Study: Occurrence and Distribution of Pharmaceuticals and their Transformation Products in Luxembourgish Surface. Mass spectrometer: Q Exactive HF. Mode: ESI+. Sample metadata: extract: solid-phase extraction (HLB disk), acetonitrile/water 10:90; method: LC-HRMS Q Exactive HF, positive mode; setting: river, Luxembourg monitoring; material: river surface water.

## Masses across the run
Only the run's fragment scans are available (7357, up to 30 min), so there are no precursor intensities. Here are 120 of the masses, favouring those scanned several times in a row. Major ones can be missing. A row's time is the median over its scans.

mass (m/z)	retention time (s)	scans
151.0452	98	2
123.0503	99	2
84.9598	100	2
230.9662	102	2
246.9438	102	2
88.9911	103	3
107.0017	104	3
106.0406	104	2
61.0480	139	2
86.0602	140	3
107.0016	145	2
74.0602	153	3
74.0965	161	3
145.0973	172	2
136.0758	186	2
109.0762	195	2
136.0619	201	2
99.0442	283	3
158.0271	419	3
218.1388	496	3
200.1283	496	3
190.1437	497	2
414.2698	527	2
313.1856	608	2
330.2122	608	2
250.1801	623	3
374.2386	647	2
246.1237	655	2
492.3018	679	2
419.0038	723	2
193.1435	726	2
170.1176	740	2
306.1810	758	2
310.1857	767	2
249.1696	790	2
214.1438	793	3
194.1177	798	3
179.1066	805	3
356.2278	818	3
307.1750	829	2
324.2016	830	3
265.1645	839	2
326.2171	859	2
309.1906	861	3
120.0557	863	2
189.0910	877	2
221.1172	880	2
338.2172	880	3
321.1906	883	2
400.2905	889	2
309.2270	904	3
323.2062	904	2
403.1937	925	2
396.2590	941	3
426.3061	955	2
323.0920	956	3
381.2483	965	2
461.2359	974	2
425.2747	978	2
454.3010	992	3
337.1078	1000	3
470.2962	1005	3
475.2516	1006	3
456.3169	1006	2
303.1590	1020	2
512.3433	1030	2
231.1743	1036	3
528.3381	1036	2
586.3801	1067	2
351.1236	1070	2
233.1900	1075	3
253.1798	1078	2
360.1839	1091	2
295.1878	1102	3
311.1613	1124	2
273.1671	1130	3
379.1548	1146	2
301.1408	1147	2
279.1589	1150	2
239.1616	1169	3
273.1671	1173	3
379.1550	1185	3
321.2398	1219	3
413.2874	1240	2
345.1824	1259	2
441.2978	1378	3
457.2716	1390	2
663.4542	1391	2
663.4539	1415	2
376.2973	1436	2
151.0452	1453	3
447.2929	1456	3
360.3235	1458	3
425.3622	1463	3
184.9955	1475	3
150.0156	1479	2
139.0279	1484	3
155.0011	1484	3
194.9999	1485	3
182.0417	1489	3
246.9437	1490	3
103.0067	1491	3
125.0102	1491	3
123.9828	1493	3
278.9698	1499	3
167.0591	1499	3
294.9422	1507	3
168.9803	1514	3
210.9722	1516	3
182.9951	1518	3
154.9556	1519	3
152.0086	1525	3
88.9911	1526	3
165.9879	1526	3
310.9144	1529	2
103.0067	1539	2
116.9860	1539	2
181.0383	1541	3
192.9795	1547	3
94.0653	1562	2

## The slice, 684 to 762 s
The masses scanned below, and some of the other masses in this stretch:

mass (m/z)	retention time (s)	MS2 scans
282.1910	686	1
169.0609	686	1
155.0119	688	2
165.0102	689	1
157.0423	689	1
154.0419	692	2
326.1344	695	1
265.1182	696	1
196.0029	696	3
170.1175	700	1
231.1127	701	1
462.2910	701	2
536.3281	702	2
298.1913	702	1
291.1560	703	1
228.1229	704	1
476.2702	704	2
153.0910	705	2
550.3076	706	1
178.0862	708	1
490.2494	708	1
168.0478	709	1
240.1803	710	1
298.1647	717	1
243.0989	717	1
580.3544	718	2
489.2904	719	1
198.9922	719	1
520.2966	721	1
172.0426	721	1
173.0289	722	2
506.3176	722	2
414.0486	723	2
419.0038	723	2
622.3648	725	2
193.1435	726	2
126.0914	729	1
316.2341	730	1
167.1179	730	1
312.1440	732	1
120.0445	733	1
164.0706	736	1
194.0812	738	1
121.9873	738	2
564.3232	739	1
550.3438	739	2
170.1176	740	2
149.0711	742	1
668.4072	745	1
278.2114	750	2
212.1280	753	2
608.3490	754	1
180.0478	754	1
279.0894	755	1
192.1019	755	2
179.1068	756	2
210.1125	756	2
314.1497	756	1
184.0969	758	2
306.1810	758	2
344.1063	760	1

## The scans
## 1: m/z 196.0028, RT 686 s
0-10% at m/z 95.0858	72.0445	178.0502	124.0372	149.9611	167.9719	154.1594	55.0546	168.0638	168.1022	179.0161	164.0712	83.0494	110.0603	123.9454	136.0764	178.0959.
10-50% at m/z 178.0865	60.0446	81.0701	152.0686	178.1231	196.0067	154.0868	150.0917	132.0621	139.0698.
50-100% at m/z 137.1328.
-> Likely iron adduct ion: FeC4H12O5+. This scan alone may not settle the call.

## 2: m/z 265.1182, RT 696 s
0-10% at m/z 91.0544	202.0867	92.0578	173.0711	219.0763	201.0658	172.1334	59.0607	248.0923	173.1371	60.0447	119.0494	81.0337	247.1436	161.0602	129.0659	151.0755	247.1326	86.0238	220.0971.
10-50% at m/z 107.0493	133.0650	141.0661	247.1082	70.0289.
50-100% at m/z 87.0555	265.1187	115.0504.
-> The ion is C13H17N2O4+.
Peak assignments:
59.0607 C2H7N2+
70.0289 C3H4NO+
87.0555 C3H7N2O+
91.0544 C7H7+
107.0493 C7H7O+
115.0504 C4H7N2O2+
133.0650 C9H9O+
141.0661 C6H9N2O2+
173.0711 C10H9N2O+
201.0658 C11H9N2O2+
202.0867 C12H12NO2+
219.0763 C11H11N2O3+
247.1082 C13H15N2O3+
248.0923 C13H14NO4+
265.1187 C13H17N2O4+ precursor

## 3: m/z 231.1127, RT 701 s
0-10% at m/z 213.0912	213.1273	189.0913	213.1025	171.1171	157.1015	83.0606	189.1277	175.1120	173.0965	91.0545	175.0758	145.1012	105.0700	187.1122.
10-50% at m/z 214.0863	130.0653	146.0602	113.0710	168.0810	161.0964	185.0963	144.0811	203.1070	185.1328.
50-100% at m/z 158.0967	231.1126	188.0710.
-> Tentative: Tetrahydroharman-3-carboxylic acid (C13H14N2O2, [M+H]+), CC1NC(C(=O)O)Cc2c1[nH]c1ccccc21, or a close isomer.
Peak assignments:
130.0653 C9H8N+
144.0811 C10H10N+
146.0602 C9H8NO+
158.0967 C11H12N+
168.0810 C12H10N+
188.0710 C11H10NO2+
214.0863 C13H12NO2+
231.1126 C13H15N2O2+ precursor

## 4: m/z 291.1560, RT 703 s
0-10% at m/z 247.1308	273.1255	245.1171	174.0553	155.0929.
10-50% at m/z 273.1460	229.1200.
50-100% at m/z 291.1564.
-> Candidate ion formulas, none certain: C12H23N2O6+ 0.25; C15H24NaO4+ 0.09. Mass differences fit H2O to 273.1460.

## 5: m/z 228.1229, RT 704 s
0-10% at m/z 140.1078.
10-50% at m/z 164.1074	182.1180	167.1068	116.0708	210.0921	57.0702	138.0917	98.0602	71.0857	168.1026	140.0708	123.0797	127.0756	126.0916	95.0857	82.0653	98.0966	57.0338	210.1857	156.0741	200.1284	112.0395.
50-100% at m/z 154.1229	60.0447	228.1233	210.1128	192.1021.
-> The ion is C11H18NO4+.
Peak assignments:
57.0338 C3H5O+
57.0702 C4H9+
60.0447 C2H6NO+
71.0857 C5H11+
82.0653 C5H8N+
95.0857 C7H11+
98.0602 C5H8NO+
98.0966 C6H12N+
112.0395 C5H6NO2+
116.0708 C5H10NO2+
123.0797 C8H11O+
126.0916 C7H12NO+
127.0756 C7H11O2+
138.0917 C8H12NO+
140.0708 C7H10NO2+
140.1078 C8H14NO+
154.1229 C9H16NO+
164.1074 C10H14NO+
167.1068 C10H15O2+
168.1026 C9H14NO2+
182.1180 C10H16NO2+
192.1021 C11H14NO2+
200.1284 C10H18NO3+
210.1128 C11H16NO3+
228.1233 C11H18NO4+ precursor

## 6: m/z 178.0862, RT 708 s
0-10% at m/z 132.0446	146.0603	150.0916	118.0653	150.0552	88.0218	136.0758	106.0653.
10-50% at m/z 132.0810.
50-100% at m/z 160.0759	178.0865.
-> The ion is C10H12NO2+.
Peak assignments:
118.0653 C8H8N+
132.0446 C8H6NO+
132.0810 C9H10N+
146.0603 C9H8NO+
150.0916 C9H12NO+
160.0759 C10H10NO+
178.0865 C10H12NO2+ precursor

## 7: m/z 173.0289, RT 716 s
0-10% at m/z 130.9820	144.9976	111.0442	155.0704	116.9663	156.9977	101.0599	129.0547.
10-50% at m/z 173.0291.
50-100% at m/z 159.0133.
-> No annotation.

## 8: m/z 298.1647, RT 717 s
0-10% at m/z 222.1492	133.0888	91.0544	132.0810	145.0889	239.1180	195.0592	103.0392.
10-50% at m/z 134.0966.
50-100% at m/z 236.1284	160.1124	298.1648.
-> Best ion formula, uncertain: C15H24NO5+.
Peak assignments:
91.0544 C7H7+
134.0966 C9H12N+
160.1124 C11H14N+
222.1492 C13H20NO2+
236.1284 C13H18NO3+
298.1648 C15H24NO5+ precursor

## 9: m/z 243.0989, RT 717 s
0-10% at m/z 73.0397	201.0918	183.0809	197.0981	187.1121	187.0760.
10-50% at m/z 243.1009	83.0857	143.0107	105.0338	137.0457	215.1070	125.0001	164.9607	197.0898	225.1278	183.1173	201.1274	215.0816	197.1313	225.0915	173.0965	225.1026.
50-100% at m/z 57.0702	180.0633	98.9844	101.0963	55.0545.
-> Best ion formula, uncertain: C8H20O6P+.
Possible structures for C8H19O6P [M+H]+ (probability):
2-(2-butoxyethoxy)ethyl dihydrogen phosphate, CCCCOCCOCCOP(=O)(O)O (0.30)
2-butoxyethyl 2-hydroxyethyl hydrogen phosphate, CCCCOCCOP(=O)(O)OCCO (0.08)
dibutoxy hydrogen phosphate, CCCCOOP(=O)(O)OOCCCC (0.04)
butyl 2-(2-hydroxyethoxy)ethyl hydrogen phosphate, CCCCOP(=O)(O)OCCOCCO (0.03)
other (0.55)
Peak assignments:
55.0545 C4H7+
57.0702 C4H9+
83.0857 C6H11+
98.9844 H4O4P+
101.0963 C6H13O+
105.0338 C7H5O+
125.0001 C2H6O4P+
143.0107 C2H8O5P+
243.1009 C8H20O6P+ precursor

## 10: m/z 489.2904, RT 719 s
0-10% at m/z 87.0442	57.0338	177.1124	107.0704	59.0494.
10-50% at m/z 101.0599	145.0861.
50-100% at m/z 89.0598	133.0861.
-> The ion is C21H45O12+.
Peak assignments:
57.0338 C3H5O+
87.0442 C4H7O2+
89.0598 C4H9O2+
101.0599 C5H9O2+
133.0861 C6H13O3+
145.0861 C7H13O3+

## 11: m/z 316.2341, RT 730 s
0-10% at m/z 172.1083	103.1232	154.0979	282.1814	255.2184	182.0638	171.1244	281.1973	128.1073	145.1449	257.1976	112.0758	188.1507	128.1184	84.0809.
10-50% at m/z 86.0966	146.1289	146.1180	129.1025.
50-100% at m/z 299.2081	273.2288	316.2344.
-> Best ion formula, uncertain: C14H30N5O3+.
Peak assignments:
86.0966 C5H12N+
103.1232 C5H15N2+
129.1025 C6H13N2O+
146.1180 C7H16NO2+
146.1289 C6H16N3O+
154.0979 C7H12N3O+
171.1244 C7H15N4O+
172.1083 C7H14N3O2+
255.2184 C13H27N4O+
273.2288 C13H29N4O2+
299.2081 C14H27N4O3+
316.2344 C14H30N5O3+ precursor

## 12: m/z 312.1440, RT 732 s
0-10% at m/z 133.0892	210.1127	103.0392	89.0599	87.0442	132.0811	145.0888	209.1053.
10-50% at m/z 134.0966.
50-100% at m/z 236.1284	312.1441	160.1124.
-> The ion is C15H22NO6+.
Peak assignments:
87.0442 C4H7O2+
89.0599 C4H9O2+
103.0392 C4H7O3+
134.0966 C9H12N+
160.1124 C11H14N+
210.1127 C11H16NO3+
236.1284 C13H18NO3+
312.1441 C15H22NO6+ precursor

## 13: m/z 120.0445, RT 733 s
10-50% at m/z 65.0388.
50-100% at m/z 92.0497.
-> C7H6NO+; most likely C7H5NO as [M+H]+. No structure assigned.
Possible structures for C7H5NO [M+H]+ (probability):
Anthranil, c1ccc2nocc2c1 (0.30)
other (0.70)
Peak assignments:
65.0388 C5H5+
92.0497 C6H6N+

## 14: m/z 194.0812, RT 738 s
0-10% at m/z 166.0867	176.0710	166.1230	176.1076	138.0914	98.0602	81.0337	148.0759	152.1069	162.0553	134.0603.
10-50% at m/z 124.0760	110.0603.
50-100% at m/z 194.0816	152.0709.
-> C10H12NO3+; most likely C10H11NO3 as [M+H]+. No structure assigned.
Peak assignments:
98.0602 C5H8NO+
110.0603 C6H8NO+
124.0760 C7H10NO+
138.0914 C8H12NO+
152.0709 C8H10NO2+
166.0867 C9H12NO2+
176.0710 C10H10NO2+
194.0816 C10H12NO3+ precursor

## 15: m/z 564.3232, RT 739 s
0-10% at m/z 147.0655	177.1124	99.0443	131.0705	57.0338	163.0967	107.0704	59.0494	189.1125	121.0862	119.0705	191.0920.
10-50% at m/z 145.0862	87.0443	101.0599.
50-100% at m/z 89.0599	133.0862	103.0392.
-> C23H50NO14+; most likely C23H46O14 as [M+NH4]+. No structure assigned. Likely class: Glycerolipids.
Peak assignments:
87.0443 C4H7O2+
89.0599 C4H9O2+
99.0443 C5H7O2+
101.0599 C5H9O2+
103.0392 C4H7O3+
131.0705 C6H11O3+
133.0862 C6H13O3+
145.0862 C7H13O3+
147.0655 C6H11O4+
177.1124 C8H17O4+

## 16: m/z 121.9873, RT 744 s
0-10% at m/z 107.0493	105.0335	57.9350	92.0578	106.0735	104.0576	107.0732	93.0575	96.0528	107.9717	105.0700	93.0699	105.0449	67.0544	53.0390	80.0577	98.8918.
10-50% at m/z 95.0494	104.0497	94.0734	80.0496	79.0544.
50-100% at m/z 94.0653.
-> Unknown.

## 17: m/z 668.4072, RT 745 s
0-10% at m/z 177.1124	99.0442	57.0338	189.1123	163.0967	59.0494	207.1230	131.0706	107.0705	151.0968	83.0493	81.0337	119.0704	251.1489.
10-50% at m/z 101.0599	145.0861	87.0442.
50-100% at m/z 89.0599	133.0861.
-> C28H62NO16+; most likely C28H58O16 as [M+NH4]+. No structure assigned.
Peak assignments:
57.0338 C3H5O+
87.0442 C4H7O2+
89.0599 C4H9O2+
99.0442 C5H7O2+
101.0599 C5H9O2+
133.0861 C6H13O3+
145.0861 C7H13O3+
177.1124 C8H17O4+
189.1123 C9H17O4+

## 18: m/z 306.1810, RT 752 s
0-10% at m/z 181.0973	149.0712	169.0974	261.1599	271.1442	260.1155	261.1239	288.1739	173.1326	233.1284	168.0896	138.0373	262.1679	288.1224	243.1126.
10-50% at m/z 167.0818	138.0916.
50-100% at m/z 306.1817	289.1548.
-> Best ion formula, uncertain: C16H24N3O3+.
Peak assignments:
138.0916 C8H12NO+
149.0712 C8H9N2O+
167.0818 C8H11N2O2+
169.0974 C8H13N2O2+
181.0973 C9H13N2O2+
261.1239 C14H17N2O3+
261.1599 C15H21N2O2+
271.1442 C16H19N2O2+
289.1548 C16H21N2O3+
306.1817 C16H24N3O3+ precursor

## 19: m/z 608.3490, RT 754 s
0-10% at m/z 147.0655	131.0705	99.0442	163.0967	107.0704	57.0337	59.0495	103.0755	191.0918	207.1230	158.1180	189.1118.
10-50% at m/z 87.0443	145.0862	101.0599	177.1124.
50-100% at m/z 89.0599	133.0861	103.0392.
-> Candidate ion formulas, none certain: C25H54NO15+ 0.30. Fragments with one fitting formula: 145.0862 C7H13O3+, 133.0861 C6H13O3+, 131.0705 C6H11O3+, 103.0392 C4H7O3+, 101.0599 C5H9O2+, 89.0599 C4H9O2+, 87.0443 C4H7O2+.

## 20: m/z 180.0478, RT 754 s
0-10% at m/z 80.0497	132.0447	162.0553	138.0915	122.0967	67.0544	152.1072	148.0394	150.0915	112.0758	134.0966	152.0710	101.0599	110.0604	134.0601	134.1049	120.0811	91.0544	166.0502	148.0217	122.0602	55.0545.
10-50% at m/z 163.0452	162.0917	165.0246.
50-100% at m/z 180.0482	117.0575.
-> C9H10NOS+; most likely C9H9NOS as [M+H]+. No structure assigned.
Peak assignments:
67.0544 C5H7+
80.0497 C5H6N+
117.0575 C8H7N+•
132.0447 C8H6NO+
163.0452 C9H9NS+•
165.0246 C8H7NOS+•
180.0482 C9H10NOS+ precursor

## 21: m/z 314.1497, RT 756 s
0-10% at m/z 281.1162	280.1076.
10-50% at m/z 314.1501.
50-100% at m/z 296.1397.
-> C17H20N3O3+; most likely C17H19N3O3 as [M+H]+. No structure assigned.
Peak assignments:
296.1397 C17H18N3O2+
314.1501 C17H20N3O3+ precursor

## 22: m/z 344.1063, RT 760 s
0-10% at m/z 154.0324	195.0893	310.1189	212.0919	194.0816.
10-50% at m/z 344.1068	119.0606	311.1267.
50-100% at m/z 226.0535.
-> C17H18N3O3S+; most likely C17H17N3O3S as [M+H]+. No structure assigned. Likely class: Benzimidazoles.
Possible structures for C17H17N3O3S [M+H]+ (probability):
Cc1c(OCCC(=O)O)ccnc1CSc1nc2ccccc2[nH]1 (in silico) (0.22)
other (0.78)
Peak assignments:
119.0606 C7H7N2+
154.0324 C7H8NOS+
226.0535 C10H12NO3S+
311.1267 C17H17N3O3+•
344.1068 C17H18N3O3S+ precursor

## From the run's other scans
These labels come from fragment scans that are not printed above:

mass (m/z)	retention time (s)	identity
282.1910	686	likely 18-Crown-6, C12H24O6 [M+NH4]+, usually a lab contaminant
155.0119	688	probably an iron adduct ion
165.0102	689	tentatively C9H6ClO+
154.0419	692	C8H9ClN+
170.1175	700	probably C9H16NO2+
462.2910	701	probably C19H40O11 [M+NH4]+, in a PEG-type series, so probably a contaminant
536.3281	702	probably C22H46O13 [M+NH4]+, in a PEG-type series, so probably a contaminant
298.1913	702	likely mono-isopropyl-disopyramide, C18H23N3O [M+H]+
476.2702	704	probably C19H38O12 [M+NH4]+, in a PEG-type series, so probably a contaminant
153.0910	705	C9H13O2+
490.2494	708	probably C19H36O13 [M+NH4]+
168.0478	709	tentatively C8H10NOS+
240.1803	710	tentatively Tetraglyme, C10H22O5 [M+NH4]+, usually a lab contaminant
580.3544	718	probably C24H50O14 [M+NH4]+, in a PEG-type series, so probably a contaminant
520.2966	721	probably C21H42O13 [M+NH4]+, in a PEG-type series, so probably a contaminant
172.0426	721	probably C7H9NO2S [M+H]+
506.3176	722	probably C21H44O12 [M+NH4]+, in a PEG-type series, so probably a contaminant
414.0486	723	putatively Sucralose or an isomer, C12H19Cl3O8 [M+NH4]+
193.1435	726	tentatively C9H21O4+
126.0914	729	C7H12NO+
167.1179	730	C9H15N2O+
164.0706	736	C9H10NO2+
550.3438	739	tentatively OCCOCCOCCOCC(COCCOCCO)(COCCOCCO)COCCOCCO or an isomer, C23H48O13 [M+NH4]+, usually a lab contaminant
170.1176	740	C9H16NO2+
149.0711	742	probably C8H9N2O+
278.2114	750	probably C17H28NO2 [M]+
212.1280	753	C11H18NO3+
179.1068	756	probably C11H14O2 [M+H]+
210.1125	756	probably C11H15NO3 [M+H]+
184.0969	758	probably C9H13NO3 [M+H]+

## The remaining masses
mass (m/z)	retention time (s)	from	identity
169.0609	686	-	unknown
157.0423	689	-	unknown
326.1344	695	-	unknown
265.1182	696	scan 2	C13H17N2O4+
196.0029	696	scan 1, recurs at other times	probably an iron adduct ion (perhaps background, or a peak's tail)
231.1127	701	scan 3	tentatively Tetrahydroharman-3-carboxylic acid or an isomer, C13H14N2O2 [M+H]+
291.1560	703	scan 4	unknown
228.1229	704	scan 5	C11H18NO4+
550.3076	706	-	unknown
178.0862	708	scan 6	C10H12NO2+
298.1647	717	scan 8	tentatively C15H24NO5+
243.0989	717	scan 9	tentatively C8H20O6P+
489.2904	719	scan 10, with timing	probably [M+H]+ of the molecule that gives 506.3176 (C21H44O12), in a PEG-type series, so probably a contaminant
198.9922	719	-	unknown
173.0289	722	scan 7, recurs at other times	unknown (perhaps background, or a peak's tail)
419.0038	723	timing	probably [M+Na]+ of the molecule that gives 414.0486 (putatively Sucralose or an isomer)
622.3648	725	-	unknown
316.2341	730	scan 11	tentatively C14H30N5O3+
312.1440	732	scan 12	C15H22NO6+
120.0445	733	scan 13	probably C7H5NO [M+H]+
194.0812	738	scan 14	probably C10H11NO3 [M+H]+
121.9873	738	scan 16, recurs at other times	unknown (perhaps background, or a peak's tail)
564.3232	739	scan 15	probably C23H46O14 [M+NH4]+, in a PEG-type series, so probably a contaminant
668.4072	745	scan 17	probably C28H58O16 [M+NH4]+
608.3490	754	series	probably an ethoxylated polymer, one of a series 44.026 Da apart in neutral mass
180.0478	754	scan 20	probably C9H9NOS [M+H]+
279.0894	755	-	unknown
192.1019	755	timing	probably [M+H-H2O]+ of the molecule that gives 210.1125 (C11H15NO3)
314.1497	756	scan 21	probably C17H19N3O3 [M+H]+
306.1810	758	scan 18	tentatively C16H24N3O3+
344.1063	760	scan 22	probably C17H17N3O3S [M+H]+

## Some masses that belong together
- At 722 s, 2 masses probably come from one molecule, C21H44O12, in a PEG-type series, so probably a contaminant: 506.3176 [M+NH4]+ and 489.2904 [M+H]+.
- At 723 s, 2 masses probably come from one molecule, putatively Sucralose or an isomer (C12H19Cl3O8): 414.0486 [M+NH4]+ and 419.0038 [M+Na]+.
- At 756 s, 2 masses probably come from one molecule, C11H15NO3: 210.1125 [M+H]+ and 192.1019 [M+H-H2O]+.